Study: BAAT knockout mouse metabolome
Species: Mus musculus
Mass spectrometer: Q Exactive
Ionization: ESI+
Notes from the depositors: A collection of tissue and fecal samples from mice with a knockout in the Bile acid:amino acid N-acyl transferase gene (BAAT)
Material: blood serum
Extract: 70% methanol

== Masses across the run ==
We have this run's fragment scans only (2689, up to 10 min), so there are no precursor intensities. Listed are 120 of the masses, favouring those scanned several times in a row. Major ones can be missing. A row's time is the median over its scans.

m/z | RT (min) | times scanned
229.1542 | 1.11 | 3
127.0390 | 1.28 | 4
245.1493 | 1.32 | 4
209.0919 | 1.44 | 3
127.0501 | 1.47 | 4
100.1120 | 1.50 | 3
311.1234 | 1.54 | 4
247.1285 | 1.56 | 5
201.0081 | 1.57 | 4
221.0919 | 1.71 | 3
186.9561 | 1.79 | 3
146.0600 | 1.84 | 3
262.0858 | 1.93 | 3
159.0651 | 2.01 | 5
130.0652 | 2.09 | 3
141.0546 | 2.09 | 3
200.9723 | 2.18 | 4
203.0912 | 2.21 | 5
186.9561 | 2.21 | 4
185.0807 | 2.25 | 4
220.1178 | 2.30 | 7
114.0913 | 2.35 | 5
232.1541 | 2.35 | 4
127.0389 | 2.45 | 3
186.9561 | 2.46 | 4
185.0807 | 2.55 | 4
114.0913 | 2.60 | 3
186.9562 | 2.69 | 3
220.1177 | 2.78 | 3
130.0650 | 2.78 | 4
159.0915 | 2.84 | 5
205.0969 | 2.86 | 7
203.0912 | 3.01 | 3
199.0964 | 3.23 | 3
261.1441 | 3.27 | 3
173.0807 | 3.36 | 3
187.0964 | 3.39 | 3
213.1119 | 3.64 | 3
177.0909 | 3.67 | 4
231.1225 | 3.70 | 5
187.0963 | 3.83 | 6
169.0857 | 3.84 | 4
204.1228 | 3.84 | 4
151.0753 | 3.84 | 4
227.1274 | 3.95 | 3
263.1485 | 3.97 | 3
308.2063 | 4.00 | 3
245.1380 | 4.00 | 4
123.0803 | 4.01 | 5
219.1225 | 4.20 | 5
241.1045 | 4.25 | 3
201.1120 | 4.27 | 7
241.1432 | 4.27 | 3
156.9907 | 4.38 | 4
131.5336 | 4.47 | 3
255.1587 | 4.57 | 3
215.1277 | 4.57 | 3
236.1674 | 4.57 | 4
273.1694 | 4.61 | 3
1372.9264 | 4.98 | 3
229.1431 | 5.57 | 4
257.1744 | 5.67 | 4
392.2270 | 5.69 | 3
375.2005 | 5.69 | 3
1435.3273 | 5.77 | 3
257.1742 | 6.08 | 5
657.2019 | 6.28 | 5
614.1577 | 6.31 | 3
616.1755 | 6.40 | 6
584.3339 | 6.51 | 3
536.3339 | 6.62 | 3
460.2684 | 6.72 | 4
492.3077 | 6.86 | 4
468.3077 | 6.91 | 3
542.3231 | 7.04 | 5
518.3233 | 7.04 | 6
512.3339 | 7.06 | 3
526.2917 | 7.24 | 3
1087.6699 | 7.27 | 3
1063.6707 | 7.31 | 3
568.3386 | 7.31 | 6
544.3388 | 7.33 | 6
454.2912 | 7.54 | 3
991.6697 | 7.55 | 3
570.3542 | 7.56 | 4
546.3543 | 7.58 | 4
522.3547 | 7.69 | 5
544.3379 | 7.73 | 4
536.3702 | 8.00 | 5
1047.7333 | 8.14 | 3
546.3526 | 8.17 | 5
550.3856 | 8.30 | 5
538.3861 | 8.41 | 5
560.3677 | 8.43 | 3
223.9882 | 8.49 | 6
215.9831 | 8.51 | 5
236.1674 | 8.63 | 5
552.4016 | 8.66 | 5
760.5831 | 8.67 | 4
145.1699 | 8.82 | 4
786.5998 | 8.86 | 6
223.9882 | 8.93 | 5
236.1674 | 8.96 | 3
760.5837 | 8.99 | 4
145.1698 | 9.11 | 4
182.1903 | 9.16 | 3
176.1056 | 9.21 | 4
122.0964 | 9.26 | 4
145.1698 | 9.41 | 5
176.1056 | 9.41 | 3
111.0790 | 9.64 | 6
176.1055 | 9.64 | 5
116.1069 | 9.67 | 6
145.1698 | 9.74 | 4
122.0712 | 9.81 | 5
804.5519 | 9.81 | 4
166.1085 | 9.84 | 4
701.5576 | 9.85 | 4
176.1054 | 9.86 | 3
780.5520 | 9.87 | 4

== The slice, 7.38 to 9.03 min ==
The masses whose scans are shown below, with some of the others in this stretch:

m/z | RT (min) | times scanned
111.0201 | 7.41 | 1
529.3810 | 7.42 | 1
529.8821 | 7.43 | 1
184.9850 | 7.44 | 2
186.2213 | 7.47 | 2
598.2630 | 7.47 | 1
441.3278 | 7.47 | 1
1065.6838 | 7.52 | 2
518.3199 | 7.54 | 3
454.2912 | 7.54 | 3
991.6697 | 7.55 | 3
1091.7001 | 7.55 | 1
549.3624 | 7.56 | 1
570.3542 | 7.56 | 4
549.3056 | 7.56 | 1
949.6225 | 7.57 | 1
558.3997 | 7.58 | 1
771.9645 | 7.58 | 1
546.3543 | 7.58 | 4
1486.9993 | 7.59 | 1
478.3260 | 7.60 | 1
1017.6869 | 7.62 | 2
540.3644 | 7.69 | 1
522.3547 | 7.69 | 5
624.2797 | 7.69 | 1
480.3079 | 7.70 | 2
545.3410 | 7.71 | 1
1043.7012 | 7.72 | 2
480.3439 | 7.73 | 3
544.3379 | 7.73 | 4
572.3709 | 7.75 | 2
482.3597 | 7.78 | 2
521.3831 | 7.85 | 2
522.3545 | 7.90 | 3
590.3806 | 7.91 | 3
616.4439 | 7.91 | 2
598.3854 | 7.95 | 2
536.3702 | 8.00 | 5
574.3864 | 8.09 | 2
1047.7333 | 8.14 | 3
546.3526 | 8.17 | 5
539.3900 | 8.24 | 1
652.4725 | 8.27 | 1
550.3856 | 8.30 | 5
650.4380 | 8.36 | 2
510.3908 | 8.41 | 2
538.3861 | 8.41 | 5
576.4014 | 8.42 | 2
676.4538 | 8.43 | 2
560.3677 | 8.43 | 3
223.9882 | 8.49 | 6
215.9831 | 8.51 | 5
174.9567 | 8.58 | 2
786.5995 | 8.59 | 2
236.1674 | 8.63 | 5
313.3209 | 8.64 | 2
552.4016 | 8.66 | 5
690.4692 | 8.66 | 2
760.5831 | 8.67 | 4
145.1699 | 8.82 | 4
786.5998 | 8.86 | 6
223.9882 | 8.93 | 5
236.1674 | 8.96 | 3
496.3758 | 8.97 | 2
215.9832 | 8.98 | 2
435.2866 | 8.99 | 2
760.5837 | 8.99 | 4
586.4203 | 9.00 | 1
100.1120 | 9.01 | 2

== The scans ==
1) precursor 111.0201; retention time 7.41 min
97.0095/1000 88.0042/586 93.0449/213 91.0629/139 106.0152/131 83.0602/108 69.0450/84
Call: Unknown.

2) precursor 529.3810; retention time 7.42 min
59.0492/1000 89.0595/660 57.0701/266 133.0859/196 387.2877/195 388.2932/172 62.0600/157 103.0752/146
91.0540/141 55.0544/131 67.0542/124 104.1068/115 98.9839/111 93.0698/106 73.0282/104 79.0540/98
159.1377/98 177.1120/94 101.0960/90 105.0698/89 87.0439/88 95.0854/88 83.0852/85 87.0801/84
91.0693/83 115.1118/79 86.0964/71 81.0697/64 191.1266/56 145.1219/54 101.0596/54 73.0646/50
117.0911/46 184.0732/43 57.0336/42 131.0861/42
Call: Fragments with one fitting formula: 159.1377 C9H19O2+, 145.1219 C8H17O2+, 133.0859 C6H13O3+, 115.1118 C7H15O+, 105.0698 C8H9+, 104.1068 C5H14NO+, 103.0752 C5H11O2+, 101.0960 C6H13O+, 101.0596 C5H9O2+, 95.0854 C7H11+, 93.0698 C7H9+, 91.0540 C7H7+, 89.0595 C4H9O2+, 87.0801 C5H11O+, 87.0439 C4H7O2+, 86.0964 C5H12N+, 83.0852 C6H11+, 81.0697 C6H9+, 79.0540 C6H7+, 73.0282 C3H5O2+, 67.0542 C5H7+, 62.0600 C2H8NO+, 59.0492 C3H7O+, 57.0701 C4H9+, 55.0544 C4H7+.

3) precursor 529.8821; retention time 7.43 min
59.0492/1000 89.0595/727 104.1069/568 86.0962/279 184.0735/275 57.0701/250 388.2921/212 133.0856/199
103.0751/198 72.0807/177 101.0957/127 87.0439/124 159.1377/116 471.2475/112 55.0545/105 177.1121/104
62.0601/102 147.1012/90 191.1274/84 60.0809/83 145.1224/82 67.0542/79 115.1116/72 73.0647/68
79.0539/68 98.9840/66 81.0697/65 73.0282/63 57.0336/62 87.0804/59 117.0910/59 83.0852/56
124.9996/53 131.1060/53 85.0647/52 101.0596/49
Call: Fragments with one fitting formula: 159.1377 C9H19O2+, 147.1012 C7H15O3+, 145.1224 C8H17O2+, 133.0856 C6H13O3+, 117.0910 C6H13O2+, 115.1116 C7H15O+, 104.1069 C5H14NO+, 103.0751 C5H11O2+, 101.0957 C6H13O+, 89.0595 C4H9O2+, 87.0804 C5H11O+, 87.0439 C4H7O2+, 86.0962 C5H12N+, 85.0647 C5H9O+, 83.0852 C6H11+, 81.0697 C6H9+, 79.0539 C6H7+, 73.0647 C4H9O+, 73.0282 C3H5O2+, 72.0807 C4H10N+, 67.0542 C5H7+, 62.0601 C2H8NO+, 60.0809 C3H10N+, 59.0492 C3H7O+, 57.0701 C4H9+, 57.0336 C3H5O+, 55.0545 C4H7+.

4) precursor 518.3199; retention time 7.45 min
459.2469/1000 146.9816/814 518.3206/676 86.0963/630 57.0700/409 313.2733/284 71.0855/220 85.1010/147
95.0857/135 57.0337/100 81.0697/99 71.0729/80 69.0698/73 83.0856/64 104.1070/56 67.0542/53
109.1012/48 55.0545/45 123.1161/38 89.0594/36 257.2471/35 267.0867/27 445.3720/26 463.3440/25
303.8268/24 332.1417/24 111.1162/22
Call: Likely the lipid LPC 16:0 (C24H50NO7P, [M+Na]+). (p = 0.73).
Peaks:
- 55.0545: C4H7+
- 57.0337: C3H5O+
- 57.0700: C4H9+
- 67.0542: C5H7+
- 69.0698: C5H9+
- 71.0855: C5H11+
- 81.0697: C6H9+
- 83.0856: C6H11+
- 85.1010: C6H13+
- 86.0963: C5H12N+
- 95.0857: C7H11+
- 104.1070: C5H14NO+
- 109.1012: C8H13+
- 146.9816: C2H5NaO4P+
- 313.2733: C19H37O3+
- 459.2469: C21H41NaO7P+ (loss of C3H9N)
- 518.3206: C24H50NNaO7P+ (precursor)

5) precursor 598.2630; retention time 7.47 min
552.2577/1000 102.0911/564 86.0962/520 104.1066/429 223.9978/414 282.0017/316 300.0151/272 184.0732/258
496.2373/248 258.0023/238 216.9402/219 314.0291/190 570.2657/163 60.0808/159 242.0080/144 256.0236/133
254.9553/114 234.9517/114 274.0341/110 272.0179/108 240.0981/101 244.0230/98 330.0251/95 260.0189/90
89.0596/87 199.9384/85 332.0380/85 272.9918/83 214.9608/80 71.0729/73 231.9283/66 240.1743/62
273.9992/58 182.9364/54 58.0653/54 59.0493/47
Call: Formula candidates: C24H44N3O12S+, score 0.12. Neutral losses: CH2O2 to 552.2577. Fragments with one fitting formula: 104.1066 C5H14NO+, 102.0911 C5H12NO+, 89.0596 C4H9O2+, 86.0962 C5H12N+, 60.0808 C3H10N+, 58.0653 C3H8N+.

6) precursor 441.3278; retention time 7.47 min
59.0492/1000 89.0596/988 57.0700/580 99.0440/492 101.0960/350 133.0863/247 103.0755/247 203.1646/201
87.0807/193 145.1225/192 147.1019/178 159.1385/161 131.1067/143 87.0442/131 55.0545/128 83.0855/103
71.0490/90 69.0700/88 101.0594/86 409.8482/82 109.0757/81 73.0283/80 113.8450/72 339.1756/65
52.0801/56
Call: Fragments with one fitting formula: 147.1019 C7H15O3+, 145.1225 C8H17O2+, 133.0863 C6H13O3+, 131.1067 C7H15O2+, 109.0757 C6H9N2+, 103.0755 C5H11O2+, 101.0960 C6H13O+, 101.0594 C5H9O2+, 99.0440 C5H7O2+, 89.0596 C4H9O2+, 87.0807 C5H11O+, 87.0442 C4H7O2+, 83.0855 C6H11+, 73.0283 C3H5O2+, 71.0490 C4H7O+, 69.0700 C5H9+, 59.0492 C3H7O+, 57.0700 C4H9+, 55.0545 C4H7+.

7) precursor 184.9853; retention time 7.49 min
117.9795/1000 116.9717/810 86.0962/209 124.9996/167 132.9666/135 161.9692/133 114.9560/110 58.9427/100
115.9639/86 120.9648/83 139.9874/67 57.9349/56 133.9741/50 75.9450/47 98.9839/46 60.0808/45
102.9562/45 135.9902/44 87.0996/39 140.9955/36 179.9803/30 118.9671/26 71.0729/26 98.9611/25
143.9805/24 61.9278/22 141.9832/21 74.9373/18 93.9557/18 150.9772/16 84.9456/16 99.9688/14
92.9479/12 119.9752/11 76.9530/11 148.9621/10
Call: Reads as inorganic or metal-containing ion. (p = 0.80)

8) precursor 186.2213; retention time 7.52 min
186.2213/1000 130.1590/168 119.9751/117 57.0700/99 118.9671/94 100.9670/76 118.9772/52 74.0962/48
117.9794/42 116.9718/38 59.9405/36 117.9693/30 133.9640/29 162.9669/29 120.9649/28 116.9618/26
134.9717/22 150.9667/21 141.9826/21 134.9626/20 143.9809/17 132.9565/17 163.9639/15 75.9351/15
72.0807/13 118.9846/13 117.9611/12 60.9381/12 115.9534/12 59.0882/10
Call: Composition C12H28N+; not identified further.

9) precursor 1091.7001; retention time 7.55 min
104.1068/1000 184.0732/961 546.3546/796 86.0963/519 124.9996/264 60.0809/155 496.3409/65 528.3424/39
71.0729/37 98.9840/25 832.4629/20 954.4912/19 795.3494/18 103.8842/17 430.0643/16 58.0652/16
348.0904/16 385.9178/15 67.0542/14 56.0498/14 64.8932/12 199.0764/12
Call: A weak lead: LPC 20:3, C28H52NO7P, [2M+H]+. This ion alone may not settle the call. (p = 0.66).
Peaks:
- 60.0809: C3H10N+
- 86.0963: C5H12N+
- 104.1068: C5H14NO+
- 124.9996: C2H6O4P+
- 184.0732: C5H15NO4P+

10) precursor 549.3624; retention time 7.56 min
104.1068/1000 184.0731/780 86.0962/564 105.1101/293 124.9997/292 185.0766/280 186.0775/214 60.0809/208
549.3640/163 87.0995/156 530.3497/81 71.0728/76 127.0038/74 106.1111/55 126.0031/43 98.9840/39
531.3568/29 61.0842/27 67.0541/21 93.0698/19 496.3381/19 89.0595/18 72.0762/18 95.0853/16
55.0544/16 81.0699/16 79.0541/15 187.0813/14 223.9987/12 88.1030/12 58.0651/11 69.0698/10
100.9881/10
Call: Fragments with one fitting formula: 104.1068 C5H14NO+, 86.0962 C5H12N+, 60.0809 C3H10N+.

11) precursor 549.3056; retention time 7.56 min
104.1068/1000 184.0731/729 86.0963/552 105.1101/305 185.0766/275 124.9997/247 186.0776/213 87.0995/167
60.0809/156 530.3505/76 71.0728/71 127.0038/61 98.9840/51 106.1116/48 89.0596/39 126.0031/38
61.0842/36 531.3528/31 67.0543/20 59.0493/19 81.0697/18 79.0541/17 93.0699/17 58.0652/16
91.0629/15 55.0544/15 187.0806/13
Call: Fragments with one fitting formula: 104.1068 C5H14NO+, 86.0963 C5H12N+, 60.0809 C3H10N+.

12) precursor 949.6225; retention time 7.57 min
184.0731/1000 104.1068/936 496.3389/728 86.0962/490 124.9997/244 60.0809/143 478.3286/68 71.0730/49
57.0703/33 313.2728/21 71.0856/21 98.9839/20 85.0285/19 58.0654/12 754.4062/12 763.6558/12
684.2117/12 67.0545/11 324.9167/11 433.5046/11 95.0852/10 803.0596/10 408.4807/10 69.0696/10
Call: Fragments with one fitting formula: 104.1068 C5H14NO+, 86.0962 C5H12N+, 60.0809 C3H10N+.

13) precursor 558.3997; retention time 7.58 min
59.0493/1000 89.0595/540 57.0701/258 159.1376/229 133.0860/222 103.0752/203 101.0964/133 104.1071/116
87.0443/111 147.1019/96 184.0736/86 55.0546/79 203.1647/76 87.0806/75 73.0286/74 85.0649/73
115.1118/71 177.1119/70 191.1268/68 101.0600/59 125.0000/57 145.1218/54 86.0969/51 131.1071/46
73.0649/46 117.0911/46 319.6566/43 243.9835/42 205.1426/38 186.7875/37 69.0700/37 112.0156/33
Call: Tentative composition C30H56NO8+. This ion alone may not settle the call. (p = 0.83).
Peaks:
- 55.0546: C4H7+
- 57.0701: C4H9+
- 59.0493: C3H7O+
- 73.0286: C3H5O2+
- 73.0649: C4H9O+
- 85.0649: C5H9O+
- 86.0969: C5H12N+
- 87.0443: C4H7O2+
- 87.0806: C5H11O+
- 101.0600: C5H9O2+
- 101.0964: C6H13O+
- 103.0752: C5H11O2+
- 104.1071: C5H14NO+
- 115.1118: C7H15O+
- 117.0911: C6H13O2+
- 131.1071: C7H15O2+
- 145.1218: C8H17O2+
- 147.1019: C7H15O3+
- 159.1376: C9H19O2+
- 191.1268: C9H19O4+
- 203.1647: C11H23O3+

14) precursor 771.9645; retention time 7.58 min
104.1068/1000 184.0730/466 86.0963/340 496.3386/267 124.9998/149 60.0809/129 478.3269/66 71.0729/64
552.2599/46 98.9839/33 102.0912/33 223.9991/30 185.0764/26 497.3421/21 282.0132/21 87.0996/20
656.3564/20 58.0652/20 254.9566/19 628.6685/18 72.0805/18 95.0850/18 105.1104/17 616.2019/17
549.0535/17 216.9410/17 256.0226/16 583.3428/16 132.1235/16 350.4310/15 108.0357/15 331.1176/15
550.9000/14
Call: Fragments with one fitting formula: 104.1068 C5H14NO+, 86.0963 C5H12N+, 60.0809 C3H10N+.

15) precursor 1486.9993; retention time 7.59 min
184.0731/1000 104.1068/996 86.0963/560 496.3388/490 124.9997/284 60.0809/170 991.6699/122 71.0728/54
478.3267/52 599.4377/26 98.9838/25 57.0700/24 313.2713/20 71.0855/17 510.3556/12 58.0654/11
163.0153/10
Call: Fragments with one fitting formula: 104.1068 C5H14NO+, 86.0963 C5H12N+, 60.0809 C3H10N+.

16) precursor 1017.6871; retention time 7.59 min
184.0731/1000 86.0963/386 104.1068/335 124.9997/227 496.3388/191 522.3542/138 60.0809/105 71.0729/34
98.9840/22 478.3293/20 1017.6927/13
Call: Tentative composition C48H104N2NaO14P2+. This ion alone may not settle the call. (p = 0.62).
Peaks:
- 60.0809: C3H10N+
- 86.0963: C5H12N+
- 104.1068: C5H14NO+
- 1017.6927: C48H104N2NaO14P2+ (precursor)

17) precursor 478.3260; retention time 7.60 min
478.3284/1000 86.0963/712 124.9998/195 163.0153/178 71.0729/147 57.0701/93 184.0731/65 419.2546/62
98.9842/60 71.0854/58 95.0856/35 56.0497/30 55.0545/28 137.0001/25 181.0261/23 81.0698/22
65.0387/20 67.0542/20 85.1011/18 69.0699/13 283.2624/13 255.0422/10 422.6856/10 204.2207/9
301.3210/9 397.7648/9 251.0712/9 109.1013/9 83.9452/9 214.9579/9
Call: A weak lead: LPC 16:0, C24H50NO7P, [M+H-H2O]+. This scan alone may not settle the call. (p = 0.50).
Peaks:
- 56.0497: C3H6N+
- 57.0701: C4H9+
- 71.0854: C5H11+
- 86.0963: C5H12N+
- 95.0856: C7H11+
- 98.9842: H4O4P+
- 124.9998: C2H6O4P+
- 163.0153: C5H8O4P+
- 184.0731: C5H15NO4P+
- 419.2546: C21H40O6P+ (loss of C3H9N)
- 478.3284: C24H49NO6P+ (precursor)

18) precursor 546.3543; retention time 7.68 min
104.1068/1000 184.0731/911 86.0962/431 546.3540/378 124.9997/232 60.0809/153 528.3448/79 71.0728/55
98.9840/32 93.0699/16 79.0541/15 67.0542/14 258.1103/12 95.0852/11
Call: Elutes with scan 9, and together they fit one molecule, C28H52NO7P, as [2M+H]+ there and [M+H]+ here. [M+H]+ of LPC 20:3, C28H52NO7P (rule-based lipid annotation).
Peaks:
- 60.0809: C3H10N+
- 86.0962: C5H12N+
- 104.1068: C5H14NO+
- 124.9997: C2H6O4P+
- 184.0731: C5H15NO4P+
- 528.3448: C28H51NO6P+ (loss of H2O)
- 546.3540: C28H53NO7P+ (precursor)

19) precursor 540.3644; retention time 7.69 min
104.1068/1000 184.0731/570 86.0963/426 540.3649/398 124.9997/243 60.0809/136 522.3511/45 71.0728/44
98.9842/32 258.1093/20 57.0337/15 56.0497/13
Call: C26H55NO8P+; most likely C26H54NO8P as [M+H]+. No structure assigned. (p = 0.95). Likely class: Glycerophospholipids.
Peaks:
- 60.0809: C3H10N+
- 86.0963: C5H12N+
- 104.1068: C5H14NO+
- 124.9997: C2H6O4P+
- 184.0731: C5H15NO4P+
- 540.3649: C26H55NO8P+ (precursor)

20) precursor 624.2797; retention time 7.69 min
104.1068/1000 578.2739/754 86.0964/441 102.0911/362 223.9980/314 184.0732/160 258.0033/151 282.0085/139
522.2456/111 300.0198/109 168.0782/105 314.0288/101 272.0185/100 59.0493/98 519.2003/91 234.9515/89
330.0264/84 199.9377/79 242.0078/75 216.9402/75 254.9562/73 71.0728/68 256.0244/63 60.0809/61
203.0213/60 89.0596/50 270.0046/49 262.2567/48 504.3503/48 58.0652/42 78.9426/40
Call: Neutral losses: CH2O2 to 578.2739. Fragments with one fitting formula: 104.1068 C5H14NO+, 102.0911 C5H12NO+, 86.0964 C5H12N+, 60.0809 C3H10N+, 59.0493 C3H7O+.

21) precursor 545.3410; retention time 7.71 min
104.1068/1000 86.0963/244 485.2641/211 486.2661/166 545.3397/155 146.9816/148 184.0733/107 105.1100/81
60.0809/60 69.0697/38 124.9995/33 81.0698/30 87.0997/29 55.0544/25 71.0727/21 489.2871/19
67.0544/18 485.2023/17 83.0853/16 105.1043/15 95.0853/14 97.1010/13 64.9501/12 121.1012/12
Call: A weak lead: LPC 18:1, C26H52NO7P, [M+Na]+. The selected precursor is its M+1 isotope peak. (p = 0.66)

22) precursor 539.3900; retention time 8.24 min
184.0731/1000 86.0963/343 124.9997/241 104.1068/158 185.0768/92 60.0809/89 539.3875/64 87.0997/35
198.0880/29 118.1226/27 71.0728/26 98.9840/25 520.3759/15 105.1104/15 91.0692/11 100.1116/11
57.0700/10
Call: Tentative composition C27H57NO7P+. The selected precursor is its M+1 isotope peak. (p = 0.79)

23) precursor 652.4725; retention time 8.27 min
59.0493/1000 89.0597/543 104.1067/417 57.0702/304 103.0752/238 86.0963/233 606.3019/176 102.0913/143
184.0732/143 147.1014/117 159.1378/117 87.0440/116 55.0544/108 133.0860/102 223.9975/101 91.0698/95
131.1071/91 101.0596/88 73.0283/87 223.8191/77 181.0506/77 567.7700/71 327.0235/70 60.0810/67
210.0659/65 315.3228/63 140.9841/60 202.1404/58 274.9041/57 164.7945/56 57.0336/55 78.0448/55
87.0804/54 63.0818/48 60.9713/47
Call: Fragments with one fitting formula: 159.1378 C9H19O2+, 147.1014 C7H15O3+, 133.0860 C6H13O3+, 131.1071 C7H15O2+, 104.1067 C5H14NO+, 103.0752 C5H11O2+, 102.0913 C5H12NO+, 101.0596 C5H9O2+, 89.0597 C4H9O2+, 87.0804 C5H11O+, 87.0440 C4H7O2+, 86.0963 C5H12N+, 73.0283 C3H5O2+, 60.0810 C3H10N+, 59.0493 C3H7O+, 57.0702 C4H9+, 57.0336 C3H5O+, 55.0544 C4H7+.

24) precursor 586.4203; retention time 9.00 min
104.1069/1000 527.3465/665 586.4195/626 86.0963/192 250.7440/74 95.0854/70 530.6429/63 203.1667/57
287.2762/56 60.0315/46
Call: Likely the lipid LPC O-22:1 (C30H62NO6P, [M+Na]+). (p = 0.86).
Peaks:
- 86.0963: C5H12N+
- 95.0854: C7H11+
- 104.1069: C5H14NO+
- 527.3465: C27H53NaO6P+ (loss of C3H9N)
- 586.4195: C30H62NNaO6P+ (precursor)

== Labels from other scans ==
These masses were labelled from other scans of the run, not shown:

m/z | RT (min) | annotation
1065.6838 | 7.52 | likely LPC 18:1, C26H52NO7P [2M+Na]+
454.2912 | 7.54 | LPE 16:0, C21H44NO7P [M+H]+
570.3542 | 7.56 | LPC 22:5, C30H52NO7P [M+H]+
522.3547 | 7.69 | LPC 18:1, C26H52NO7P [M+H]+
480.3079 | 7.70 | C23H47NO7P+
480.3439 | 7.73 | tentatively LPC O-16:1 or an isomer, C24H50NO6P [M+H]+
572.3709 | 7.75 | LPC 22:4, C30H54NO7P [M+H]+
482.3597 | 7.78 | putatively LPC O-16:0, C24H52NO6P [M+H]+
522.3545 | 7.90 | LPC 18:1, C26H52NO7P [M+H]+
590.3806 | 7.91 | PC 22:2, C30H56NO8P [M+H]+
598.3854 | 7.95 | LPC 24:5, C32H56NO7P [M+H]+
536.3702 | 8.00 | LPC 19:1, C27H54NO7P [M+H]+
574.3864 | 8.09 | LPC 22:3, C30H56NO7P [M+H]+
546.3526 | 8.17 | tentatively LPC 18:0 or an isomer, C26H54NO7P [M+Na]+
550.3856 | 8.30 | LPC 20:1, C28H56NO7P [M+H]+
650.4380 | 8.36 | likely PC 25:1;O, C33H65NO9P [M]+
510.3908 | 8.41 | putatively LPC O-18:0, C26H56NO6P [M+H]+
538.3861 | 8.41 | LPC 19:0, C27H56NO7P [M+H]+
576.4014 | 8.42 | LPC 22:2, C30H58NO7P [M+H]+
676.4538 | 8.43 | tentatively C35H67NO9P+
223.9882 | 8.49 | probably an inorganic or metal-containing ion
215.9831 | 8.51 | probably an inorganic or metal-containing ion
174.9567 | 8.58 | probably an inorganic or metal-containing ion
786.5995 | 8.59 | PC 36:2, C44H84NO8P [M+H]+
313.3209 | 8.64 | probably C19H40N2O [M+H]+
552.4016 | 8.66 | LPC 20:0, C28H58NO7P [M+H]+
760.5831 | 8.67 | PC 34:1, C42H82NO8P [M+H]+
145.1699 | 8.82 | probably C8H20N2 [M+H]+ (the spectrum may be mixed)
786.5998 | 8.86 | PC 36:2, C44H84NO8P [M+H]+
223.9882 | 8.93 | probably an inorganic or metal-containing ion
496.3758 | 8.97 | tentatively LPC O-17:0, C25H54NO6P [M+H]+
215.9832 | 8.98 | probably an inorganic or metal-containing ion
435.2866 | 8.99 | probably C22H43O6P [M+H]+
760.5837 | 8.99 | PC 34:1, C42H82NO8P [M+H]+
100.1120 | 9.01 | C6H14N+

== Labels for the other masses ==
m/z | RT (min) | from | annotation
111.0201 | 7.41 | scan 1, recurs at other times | unknown (perhaps background, or a peak's tail)
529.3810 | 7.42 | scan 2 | unknown
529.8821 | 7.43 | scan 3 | unknown
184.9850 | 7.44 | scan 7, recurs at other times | probably an inorganic or metal-containing ion (perhaps background, or a peak's tail)
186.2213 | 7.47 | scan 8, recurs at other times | probably C12H28N+ (perhaps background, or a peak's tail)
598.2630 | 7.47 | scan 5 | unknown
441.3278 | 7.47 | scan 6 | unknown
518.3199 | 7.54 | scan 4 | likely LPC 16:0, C24H50NO7P [M+Na]+
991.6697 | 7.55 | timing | probably [2M+H]+ of the molecule that gives 518.3199 (likely LPC 16:0)
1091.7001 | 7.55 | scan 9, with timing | probably [2M+H]+ of the molecule that gives 546.3543 (LPC 20:3)
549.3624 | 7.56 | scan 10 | unknown
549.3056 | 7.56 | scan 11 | unknown
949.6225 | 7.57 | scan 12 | unknown
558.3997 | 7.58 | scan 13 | tentatively C30H56NO8+
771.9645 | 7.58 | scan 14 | unknown
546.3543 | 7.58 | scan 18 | LPC 20:3, C28H52NO7P [M+H]+
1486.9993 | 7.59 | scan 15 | unknown
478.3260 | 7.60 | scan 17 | tentatively LPC 16:0, C24H50NO7P [M+H-H2O]+
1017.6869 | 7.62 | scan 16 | tentatively C48H104N2NaO14P2+
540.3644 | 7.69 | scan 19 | probably C26H54NO8P [M+H]+
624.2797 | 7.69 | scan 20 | unknown
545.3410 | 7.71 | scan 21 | perhaps an isotope peak of C26H52NNaO7P+
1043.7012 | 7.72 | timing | probably [2M+H]+ of the molecule that gives 522.3547 (LPC 18:1)
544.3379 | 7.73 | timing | probably [M+Na]+ of the molecule that gives 522.3547 (LPC 18:1)
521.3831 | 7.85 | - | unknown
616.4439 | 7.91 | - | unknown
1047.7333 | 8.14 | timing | probably [2M+H]+ of the molecule that gives 546.3526 (tentatively LPC 18:0 or an isomer)
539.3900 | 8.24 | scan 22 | perhaps an isotope peak of C27H57NO7P+
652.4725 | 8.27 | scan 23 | unknown
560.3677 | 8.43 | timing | probably [M+Na]+ of the molecule that gives 538.3861 (LPC 19:0)
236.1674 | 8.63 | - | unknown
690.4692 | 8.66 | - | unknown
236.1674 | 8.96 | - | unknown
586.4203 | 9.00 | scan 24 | likely LPC O-22:1, C30H62NO6P [M+Na]+

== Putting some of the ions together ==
- At 7.54 min, 2 masses probably come from one molecule, likely LPC 16:0 (C24H50NO7P): 518.3199 [M+Na]+ and 991.6697 [2M+H]+.
- At 7.58 min, 2 masses probably come from one molecule, LPC 20:3 (C28H52NO7P): 546.3543 [M+H]+ and 1091.7001 [2M+H]+.
- At 7.69 min, 3 masses probably come from one molecule, LPC 18:1 (C26H52NO7P): 522.3547 [M+H]+, 544.3379 [M+Na]+ and 1043.7012 [2M+H]+.
- At 8.17 min, 2 masses probably come from one molecule, tentatively LPC 18:0 or an isomer (C26H54NO7P): 546.3526 [M+Na]+ and 1047.7333 [2M+H]+.
- At 8.41 min, 2 masses probably come from one molecule, LPC 19:0 (C27H56NO7P): 538.3861 [M+H]+ and 560.3677 [M+Na]+.